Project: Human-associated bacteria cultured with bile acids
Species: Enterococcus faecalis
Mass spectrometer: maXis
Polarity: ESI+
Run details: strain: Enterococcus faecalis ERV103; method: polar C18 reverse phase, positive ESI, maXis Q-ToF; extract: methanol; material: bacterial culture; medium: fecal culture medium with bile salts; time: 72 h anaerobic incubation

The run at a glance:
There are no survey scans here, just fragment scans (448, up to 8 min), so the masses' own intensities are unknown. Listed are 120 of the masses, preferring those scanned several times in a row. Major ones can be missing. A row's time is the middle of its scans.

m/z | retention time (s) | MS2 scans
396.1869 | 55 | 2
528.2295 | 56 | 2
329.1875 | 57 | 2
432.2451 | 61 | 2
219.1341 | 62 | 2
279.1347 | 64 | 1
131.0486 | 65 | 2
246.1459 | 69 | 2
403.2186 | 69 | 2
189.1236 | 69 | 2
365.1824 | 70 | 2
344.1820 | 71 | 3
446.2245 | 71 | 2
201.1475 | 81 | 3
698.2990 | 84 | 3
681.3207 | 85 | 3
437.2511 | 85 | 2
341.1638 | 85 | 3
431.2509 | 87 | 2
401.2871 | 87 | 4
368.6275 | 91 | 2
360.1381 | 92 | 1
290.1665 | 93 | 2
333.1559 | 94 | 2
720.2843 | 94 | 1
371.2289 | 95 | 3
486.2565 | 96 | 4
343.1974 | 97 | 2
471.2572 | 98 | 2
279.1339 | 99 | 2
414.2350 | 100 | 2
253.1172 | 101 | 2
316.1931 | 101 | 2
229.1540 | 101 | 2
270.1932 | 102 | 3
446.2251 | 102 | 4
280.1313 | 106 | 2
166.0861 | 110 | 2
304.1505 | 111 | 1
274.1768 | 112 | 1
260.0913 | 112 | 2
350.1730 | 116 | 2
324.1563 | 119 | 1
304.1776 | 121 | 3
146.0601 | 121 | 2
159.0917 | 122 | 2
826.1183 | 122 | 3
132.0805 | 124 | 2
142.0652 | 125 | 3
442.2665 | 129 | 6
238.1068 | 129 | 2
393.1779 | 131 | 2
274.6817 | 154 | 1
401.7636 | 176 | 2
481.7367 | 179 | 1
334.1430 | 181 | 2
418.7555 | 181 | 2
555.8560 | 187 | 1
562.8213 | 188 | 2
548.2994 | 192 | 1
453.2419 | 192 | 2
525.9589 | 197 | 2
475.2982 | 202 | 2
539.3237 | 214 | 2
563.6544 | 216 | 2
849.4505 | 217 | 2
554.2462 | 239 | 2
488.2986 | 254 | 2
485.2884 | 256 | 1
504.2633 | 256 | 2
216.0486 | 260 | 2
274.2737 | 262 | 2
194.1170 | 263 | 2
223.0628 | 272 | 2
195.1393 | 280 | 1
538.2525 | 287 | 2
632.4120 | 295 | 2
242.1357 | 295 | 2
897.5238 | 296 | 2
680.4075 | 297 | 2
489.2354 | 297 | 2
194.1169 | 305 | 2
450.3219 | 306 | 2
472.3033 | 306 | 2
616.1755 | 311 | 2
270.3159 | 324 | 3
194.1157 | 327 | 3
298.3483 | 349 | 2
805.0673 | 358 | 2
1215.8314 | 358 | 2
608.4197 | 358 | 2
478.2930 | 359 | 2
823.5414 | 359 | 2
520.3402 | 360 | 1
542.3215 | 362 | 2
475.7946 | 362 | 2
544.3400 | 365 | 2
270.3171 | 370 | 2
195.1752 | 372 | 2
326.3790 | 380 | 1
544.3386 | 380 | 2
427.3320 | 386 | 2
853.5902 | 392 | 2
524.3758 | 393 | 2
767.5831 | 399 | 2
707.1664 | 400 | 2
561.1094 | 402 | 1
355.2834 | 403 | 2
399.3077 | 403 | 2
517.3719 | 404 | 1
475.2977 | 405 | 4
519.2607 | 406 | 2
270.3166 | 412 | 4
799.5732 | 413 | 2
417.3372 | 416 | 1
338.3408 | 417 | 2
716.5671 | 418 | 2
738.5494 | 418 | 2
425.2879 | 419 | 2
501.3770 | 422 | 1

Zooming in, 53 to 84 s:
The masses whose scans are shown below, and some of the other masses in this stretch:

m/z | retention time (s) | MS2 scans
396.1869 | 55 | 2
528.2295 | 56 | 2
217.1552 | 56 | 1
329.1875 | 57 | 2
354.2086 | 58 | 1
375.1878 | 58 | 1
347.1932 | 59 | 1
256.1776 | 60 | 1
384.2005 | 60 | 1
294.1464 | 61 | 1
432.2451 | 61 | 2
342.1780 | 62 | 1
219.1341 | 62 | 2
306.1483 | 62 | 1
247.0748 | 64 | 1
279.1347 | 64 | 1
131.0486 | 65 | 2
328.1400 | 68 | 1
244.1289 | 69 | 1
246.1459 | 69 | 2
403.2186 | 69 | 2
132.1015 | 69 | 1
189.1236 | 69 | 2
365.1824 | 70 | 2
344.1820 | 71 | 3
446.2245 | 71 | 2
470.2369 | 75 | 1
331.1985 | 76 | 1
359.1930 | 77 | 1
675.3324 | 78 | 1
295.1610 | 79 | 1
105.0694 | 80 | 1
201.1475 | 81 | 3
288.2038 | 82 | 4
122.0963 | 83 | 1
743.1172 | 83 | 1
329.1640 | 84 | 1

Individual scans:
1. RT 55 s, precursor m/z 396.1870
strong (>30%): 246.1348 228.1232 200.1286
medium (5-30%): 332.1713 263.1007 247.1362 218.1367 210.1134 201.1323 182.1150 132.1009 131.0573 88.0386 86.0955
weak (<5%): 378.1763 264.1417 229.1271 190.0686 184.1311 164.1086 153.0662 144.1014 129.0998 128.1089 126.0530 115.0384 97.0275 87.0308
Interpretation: Likely formula C16H29NO10 ([M+H]+, ion C16H30NO10+).
Fragment ions: 86.0955 C5H12N+ | 88.0386 C3H6NO2+ | 132.1009 C6H14NO2+ | 144.1014 C7H14NO2+ | 200.1286 C10H18NO3+ (C6H12O7 lost) | 210.1134 C11H16NO3+ | 228.1232 C11H18NO4+ (C5H12O6 lost) | 246.1348 C11H20NO5+ (C5H10O5 lost) | 332.1713 C15H26NO7+ (CH2O2 + H2O lost) | 378.1763 C16H28NO9+ (H2O lost)

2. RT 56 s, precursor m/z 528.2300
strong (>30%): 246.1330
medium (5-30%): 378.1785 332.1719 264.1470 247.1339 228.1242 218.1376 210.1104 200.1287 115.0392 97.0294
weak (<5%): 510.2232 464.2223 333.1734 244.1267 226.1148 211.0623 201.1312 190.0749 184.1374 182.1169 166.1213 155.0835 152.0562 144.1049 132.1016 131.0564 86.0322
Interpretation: The ion is C21H38NO14+.
Fragment ions: 115.0392 C5H7O3+ | 200.1287 C10H18NO3+ | 218.1376 C10H20NO4+ | 228.1242 C11H18NO4+ | 246.1330 C11H20NO5+ | 332.1719 C15H26NO7+ (C6H12O7 lost)

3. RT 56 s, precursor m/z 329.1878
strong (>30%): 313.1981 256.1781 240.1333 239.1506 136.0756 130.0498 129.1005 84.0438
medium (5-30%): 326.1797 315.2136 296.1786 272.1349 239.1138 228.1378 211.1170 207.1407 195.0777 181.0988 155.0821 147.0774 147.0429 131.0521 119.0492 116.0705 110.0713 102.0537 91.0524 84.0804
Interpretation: By mass alone: 130.0498 C5H8NO3+, 116.0705 C5H10NO2+, 84.0804 C5H10N+, 84.0438 C4H6NO+. Commonly read as 84.0804 (lysine or pipecolate immonium), 84.0438 (glutamate or glutamine fragment), though other structures fit. Formula: undetermined. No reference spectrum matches.

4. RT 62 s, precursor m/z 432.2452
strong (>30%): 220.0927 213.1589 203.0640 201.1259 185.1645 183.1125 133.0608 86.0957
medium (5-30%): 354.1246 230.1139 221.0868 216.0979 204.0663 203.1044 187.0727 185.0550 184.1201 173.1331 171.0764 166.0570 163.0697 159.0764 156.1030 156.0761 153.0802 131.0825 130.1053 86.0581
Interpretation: Tentative composition C18H34N5O7+.
Fragment ions: 86.0957 C5H12N+ | 131.0825 C5H11N2O2+ | 133.0608 C4H9N2O3+ | 156.0761 C6H10N3O2+ | 159.0764 C6H11N2O3+ | 171.0764 C7H11N2O3+ | 173.1331 C13H17+ | 183.1125 C9H15N2O2+ | 184.1201 C7H14N5O+ | 185.0550 C7H9N2O4+ | 185.1645 C10H21N2O+ | 201.1259 C12H15N3+• | 203.0640 C5H9N5O4+• | 203.1044 C11H13N3O+• | 213.1589 C11H21N2O2+ | 216.0979 C8H14N3O4+ | 220.0927 C7H14N3O5+ | 221.0868 C6H13N4O5+ | 230.1139 C9H16N3O4+

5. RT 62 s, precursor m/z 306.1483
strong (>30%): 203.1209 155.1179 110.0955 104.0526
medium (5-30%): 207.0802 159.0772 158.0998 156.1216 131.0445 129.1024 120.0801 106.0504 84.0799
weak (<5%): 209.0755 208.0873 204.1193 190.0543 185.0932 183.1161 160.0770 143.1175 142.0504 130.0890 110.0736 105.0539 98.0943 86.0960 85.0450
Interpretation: By mass alone: 129.1024 C6H13N2O+, 120.0801 C8H10N+, 110.0955 C7H12N+, 106.0504 C3H8NO3+, 84.0799 C5H10N+. Formula candidates: C12H24N3O4S+ 0.27. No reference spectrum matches.

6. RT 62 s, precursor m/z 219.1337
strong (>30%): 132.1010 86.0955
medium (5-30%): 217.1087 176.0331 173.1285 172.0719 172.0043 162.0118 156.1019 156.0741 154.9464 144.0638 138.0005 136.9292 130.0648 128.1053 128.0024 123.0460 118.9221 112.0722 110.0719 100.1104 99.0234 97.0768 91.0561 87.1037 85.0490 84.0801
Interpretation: Likely formula C9H18N2O4 ([M+H]+, ion C9H19N2O4+).
Fragment ions: 84.0801 C5H10N+ (C4H9NO4 lost) | 86.0955 C5H12N+ (C4H7NO4 lost) | 97.0768 C5H9N2+ (C4H10O4 lost) | 130.0648 C9H8N+ | 132.1010 C6H14NO2+ (C3H5NO2 lost) | 156.1019 C8H14NO2+ (CH5NO2 lost) | 173.1285 C8H17N2O2+ (CH2O2 lost)
Possible structures for C9H18N2O4 [M+H]+ (probability): Serylleucine, CC(C)CC(NC(=O)C(N)CO)C(=O)O, p=21% | CC(C)CC(NC(=O)C(O)CN)C(=O)O, p=6% | Ser-Ile, CCC(C)C(NC(=O)C(N)CO)C(=O)O, p=4% | none of these, p=69%

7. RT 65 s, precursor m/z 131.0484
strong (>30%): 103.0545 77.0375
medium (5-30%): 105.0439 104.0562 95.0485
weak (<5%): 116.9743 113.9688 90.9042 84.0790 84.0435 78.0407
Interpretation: The ion is C9H7O+. This scan alone may not settle the call.
Fragment ions: 103.0545 C8H7+ (CO lost)

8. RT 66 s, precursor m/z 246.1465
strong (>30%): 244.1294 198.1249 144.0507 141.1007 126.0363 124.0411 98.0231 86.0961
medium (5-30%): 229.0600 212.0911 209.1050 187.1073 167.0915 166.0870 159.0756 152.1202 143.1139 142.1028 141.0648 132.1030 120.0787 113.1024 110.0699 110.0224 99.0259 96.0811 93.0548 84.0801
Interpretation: The ion is C10H20N3O4+. This scan alone may not settle the call.

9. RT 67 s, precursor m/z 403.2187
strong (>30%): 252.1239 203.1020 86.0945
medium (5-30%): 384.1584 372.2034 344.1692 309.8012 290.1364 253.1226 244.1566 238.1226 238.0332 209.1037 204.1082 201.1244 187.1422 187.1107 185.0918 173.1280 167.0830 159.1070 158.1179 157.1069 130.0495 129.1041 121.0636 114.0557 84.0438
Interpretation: Tentative composition C17H31N4O7+.
Fragment ions: 84.0438 C4H6NO+ | 114.0557 C5H8NO2+ | 121.0636 C6H7N3+• | 130.0495 C5H8NO3+ | 158.1179 C8H16NO2+ | 173.1280 C8H17N2O2+ | 185.0918 C8H13N2O3+ | 201.1244 C9H17N2O3+ | 203.1020 C8H15N2O4+ | 209.1037 C9H13N4O2+ (C8H18O5 lost) | 238.1226 C16H16NO+ | 244.1566 C15H20N2O+• | 252.1239 C13H18NO4+ (C4H13N3O3 lost) | 344.1692 C16H26NO7+ (CH5N3 lost)

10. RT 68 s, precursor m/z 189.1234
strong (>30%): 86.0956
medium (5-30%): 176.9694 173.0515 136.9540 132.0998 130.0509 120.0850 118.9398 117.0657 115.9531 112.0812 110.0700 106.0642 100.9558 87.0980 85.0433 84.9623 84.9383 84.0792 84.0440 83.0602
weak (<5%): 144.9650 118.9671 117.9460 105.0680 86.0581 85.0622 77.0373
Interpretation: Likely formula C8H16N2O3 ([M+H]+, ion C8H17N2O3+).
Fragment ions: 83.0602 C4H7N2+ (C4H10O3 lost) | 84.0440 C4H6NO+ (C4H11NO2 lost) | 86.0956 C5H12N+ (C3H5NO3 lost) | 106.0642 C7H8N+ | 117.0657 C4H9N2O2+ (C4H8O lost)

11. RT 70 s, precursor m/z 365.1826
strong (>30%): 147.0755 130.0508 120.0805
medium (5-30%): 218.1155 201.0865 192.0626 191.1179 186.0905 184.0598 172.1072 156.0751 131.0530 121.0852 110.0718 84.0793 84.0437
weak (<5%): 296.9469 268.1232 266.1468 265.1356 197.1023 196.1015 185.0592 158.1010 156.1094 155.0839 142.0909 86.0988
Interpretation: Tentative composition C17H25N4O5+.
Fragment ions: 84.0437 C4H6NO+ | 110.0718 C5H8N3+ | 120.0805 C8H10N+ | 130.0508 C5H8NO3+ | 147.0755 C5H11N2O3+ | 172.1072 C7H14N3O2+ (C10H11NO3 lost) | 184.0598 C8H10NO4+ (C9H15N3O lost) | 185.0592 C12H9O2+ (C5H16N4O3 lost) | 186.0905 C12H12NO+ (C5H13N3O4 lost) | 191.1179 C11H15N2O+ (C6H10N2O4 lost) | 201.0865 C8H13N2O4+ (C9H12N2O lost)
Possible structures for C17H24N4O5 [M+H]+ (probability): Phe-Ala-Gln, CC(NC(=O)C(N)Cc1ccccc1)C(=O)NC(CCC(N)=O)C(=O)O, p=19% | Ala-Phe-Gln, CC(N)C(=O)NC(Cc1ccccc1)C(=O)NC(CCC(N)=O)C(=O)O, p=12% | Phe-Gln-Ala, CC(NC(=O)C(CCC(N)=O)NC(=O)C(N)Cc1ccccc1)C(=O)O, p=7% | none of these, p=62%

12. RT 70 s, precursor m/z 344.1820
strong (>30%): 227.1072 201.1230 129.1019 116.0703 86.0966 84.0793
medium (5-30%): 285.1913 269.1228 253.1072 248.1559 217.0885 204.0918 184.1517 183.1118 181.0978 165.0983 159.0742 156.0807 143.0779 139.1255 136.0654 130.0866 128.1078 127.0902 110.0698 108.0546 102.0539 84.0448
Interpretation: Likely formula C15H25N3O6 ([M+H]+, ion C15H26N3O6+).
Fragment ions: 84.0448 C4H6NO+ | 86.0966 C5H12N+ | 108.0546 C5H6N3+ | 116.0703 C5H10NO2+ | 128.1078 C7H14NO+ | 129.1019 C6H13N2O+ | 130.0866 C6H12NO2+ | 156.0807 C11H10N+ | 181.0978 C9H13N2O2+ (C6H13NO4 lost) | 183.1118 C9H15N2O2+ (C6H11NO4 lost) | 201.1230 C9H17N2O3+ (C6H9NO3 lost) | 253.1072 C13H17O5+ (C2H9N3O lost)
Possible structures for C15H25N3O6 [M+H]+ (probability): Asp-Leu-Pro, CC(C)CC(NC(=O)C(N)CC(=O)O)C(=O)N1CCCC1C(=O)O, p=8% | Asp-Ile-Pro, CCC(C)C(NC(=O)C(N)CC(=O)O)C(=O)N1CCCC1C(=O)O, p=6% | Glu-Val-Pro, CC(C)C(NC(=O)C(N)CCC(=O)O)C(=O)N1CCCC1C(=O)O, p=5% | Leu-Asp-Pro, CC(C)CC(N)C(=O)NC(CC(=O)O)C(=O)N1CCCC1C(=O)O, p=5% | none of these, p=76%

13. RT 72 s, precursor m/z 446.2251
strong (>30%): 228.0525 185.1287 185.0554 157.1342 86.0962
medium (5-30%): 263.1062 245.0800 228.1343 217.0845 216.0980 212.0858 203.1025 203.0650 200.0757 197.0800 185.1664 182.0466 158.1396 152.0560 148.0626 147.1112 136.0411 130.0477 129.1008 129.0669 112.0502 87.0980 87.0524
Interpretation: Likely formula C18H31N5O8 ([M+H]+, ion C18H32N5O8+). This scan alone may not settle the call.
Fragment ions: 86.0962 C5H12N+ | 112.0502 C4H6N3O+ | 148.0626 C6H6N5+ | 157.1342 C8H17N2O+ | 185.0554 C7H9N2O4+ | 185.1287 C9H17N2O2+ | 197.0800 C10H13O4+ | 200.0757 C5H14NO7+ | 203.1025 C8H15N2O4+ | 216.0980 C8H14N3O4+ | 217.0845 C11H11N3O2+• | 228.0525 C10H6N5O2+ | 228.1343 C10H18N3O3+ | 245.0800 C14H13O4+

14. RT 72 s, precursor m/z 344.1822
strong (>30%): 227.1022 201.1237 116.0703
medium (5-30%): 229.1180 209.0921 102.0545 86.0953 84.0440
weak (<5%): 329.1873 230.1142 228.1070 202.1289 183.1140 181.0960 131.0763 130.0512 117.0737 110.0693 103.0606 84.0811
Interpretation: [M+H]+ of C15H25N3O6; a weak lead is Glu-Val-Pro, CC(C)C(NC(=O)C(N)CCC(=O)O)C(=O)N1CCCC1C(=O)O or something close to it.
Fragment ions: 84.0440 C4H6NO+ | 102.0545 C4H8NO2+ | 116.0703 C5H10NO2+ | 201.1237 C9H17N2O3+ (C6H9NO3 lost) | 209.0921 C10H13N2O3+ (C5H13NO3 lost) | 227.1022 C10H15N2O4+ (C5H11NO2 lost) | 229.1180 C10H17N2O4+ (C5H9NO2 lost)

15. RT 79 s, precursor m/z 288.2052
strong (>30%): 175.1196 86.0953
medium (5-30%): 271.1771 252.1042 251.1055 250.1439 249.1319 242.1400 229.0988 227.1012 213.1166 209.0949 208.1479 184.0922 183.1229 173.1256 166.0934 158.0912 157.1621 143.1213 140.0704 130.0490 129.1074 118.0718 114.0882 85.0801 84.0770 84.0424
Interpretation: Formula: undetermined. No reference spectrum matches.

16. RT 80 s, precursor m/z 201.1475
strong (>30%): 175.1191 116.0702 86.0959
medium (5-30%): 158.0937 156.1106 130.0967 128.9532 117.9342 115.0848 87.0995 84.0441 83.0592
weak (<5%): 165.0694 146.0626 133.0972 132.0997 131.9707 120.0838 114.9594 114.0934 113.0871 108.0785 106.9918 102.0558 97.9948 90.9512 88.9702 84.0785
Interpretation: By mass alone: 130.0967 C5H12N3O+. Formula: undetermined. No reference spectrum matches.

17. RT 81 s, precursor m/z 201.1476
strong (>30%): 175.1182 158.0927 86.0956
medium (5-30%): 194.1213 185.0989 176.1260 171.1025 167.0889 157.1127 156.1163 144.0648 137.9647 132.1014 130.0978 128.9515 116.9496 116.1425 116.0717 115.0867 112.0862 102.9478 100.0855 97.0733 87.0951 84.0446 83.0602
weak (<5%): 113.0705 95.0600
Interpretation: By mass alone: 171.1025 C9H15O3+. Formula: undetermined. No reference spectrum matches.

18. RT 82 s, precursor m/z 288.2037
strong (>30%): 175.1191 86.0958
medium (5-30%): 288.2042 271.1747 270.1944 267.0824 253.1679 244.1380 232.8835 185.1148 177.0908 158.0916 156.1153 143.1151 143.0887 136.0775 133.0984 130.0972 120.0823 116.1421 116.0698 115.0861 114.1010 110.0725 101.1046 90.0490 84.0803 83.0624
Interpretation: Likely formula C12H25N5O3 ([M+H]+, ion C12H26N5O3+).
Fragment ions: 84.0803 C5H10N+ | 86.0958 C5H12N+ | 115.0861 C5H11N2O+ (C7H15N3O2 lost) | 116.0698 C5H10NO2+ (C7H16N4O lost) | 130.0972 C5H12N3O+ (C7H14N2O2 lost) | 158.0916 C6H12N3O2+ (C6H14N2O lost) | 175.1191 C6H15N4O2+ (C6H11NO lost) | 288.2042 C12H26N5O3+ (precursor)
Possible structures for C12H25N5O3 [M+H]+ (probability): LR dipeptide, CC(C)CC(N)C(=O)NC(CCCN=C(N)N)C(=O)O, p=39% | isoleucylarginine, CCC(C)C(N)C(=O)NC(CCCN=C(N)N)C(=O)O, p=28% | none of these, p=33%

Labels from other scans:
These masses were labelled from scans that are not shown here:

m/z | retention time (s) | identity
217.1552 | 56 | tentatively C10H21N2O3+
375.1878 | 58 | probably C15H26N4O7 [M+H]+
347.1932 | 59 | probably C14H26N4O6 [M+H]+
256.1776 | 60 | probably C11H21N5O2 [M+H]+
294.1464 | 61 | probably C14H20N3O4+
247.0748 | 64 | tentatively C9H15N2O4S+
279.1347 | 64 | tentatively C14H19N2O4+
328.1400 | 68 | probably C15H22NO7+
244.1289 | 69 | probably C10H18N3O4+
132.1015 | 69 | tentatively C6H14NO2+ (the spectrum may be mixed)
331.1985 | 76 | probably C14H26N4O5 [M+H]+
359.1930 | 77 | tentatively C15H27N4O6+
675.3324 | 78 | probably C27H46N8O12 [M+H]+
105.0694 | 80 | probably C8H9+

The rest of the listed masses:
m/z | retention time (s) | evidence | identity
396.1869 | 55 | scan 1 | probably C16H29NO10 [M+H]+
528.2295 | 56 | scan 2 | C21H38NO14+
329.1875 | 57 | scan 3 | unlabelled
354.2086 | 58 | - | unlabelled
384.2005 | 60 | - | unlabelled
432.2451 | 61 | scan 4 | tentatively C18H34N5O7+
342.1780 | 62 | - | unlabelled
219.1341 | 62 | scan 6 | probably C9H18N2O4 [M+H]+
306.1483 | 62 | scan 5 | unlabelled
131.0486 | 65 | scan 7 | probably C9H7O+
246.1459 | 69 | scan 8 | probably C10H20N3O4+
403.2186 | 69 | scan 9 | tentatively C17H31N4O7+
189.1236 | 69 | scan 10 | probably C8H16N2O3 [M+H]+
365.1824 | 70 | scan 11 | tentatively C17H25N4O5+
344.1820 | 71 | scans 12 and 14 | tentatively Glu-Val-Pro or an isomer, C15H25N3O6 [M+H]+
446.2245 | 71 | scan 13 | probably C18H31N5O8 [M+H]+
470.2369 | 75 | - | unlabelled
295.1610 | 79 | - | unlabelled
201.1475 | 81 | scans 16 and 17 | unlabelled
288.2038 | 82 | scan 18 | probably C12H25N5O3 [M+H]+
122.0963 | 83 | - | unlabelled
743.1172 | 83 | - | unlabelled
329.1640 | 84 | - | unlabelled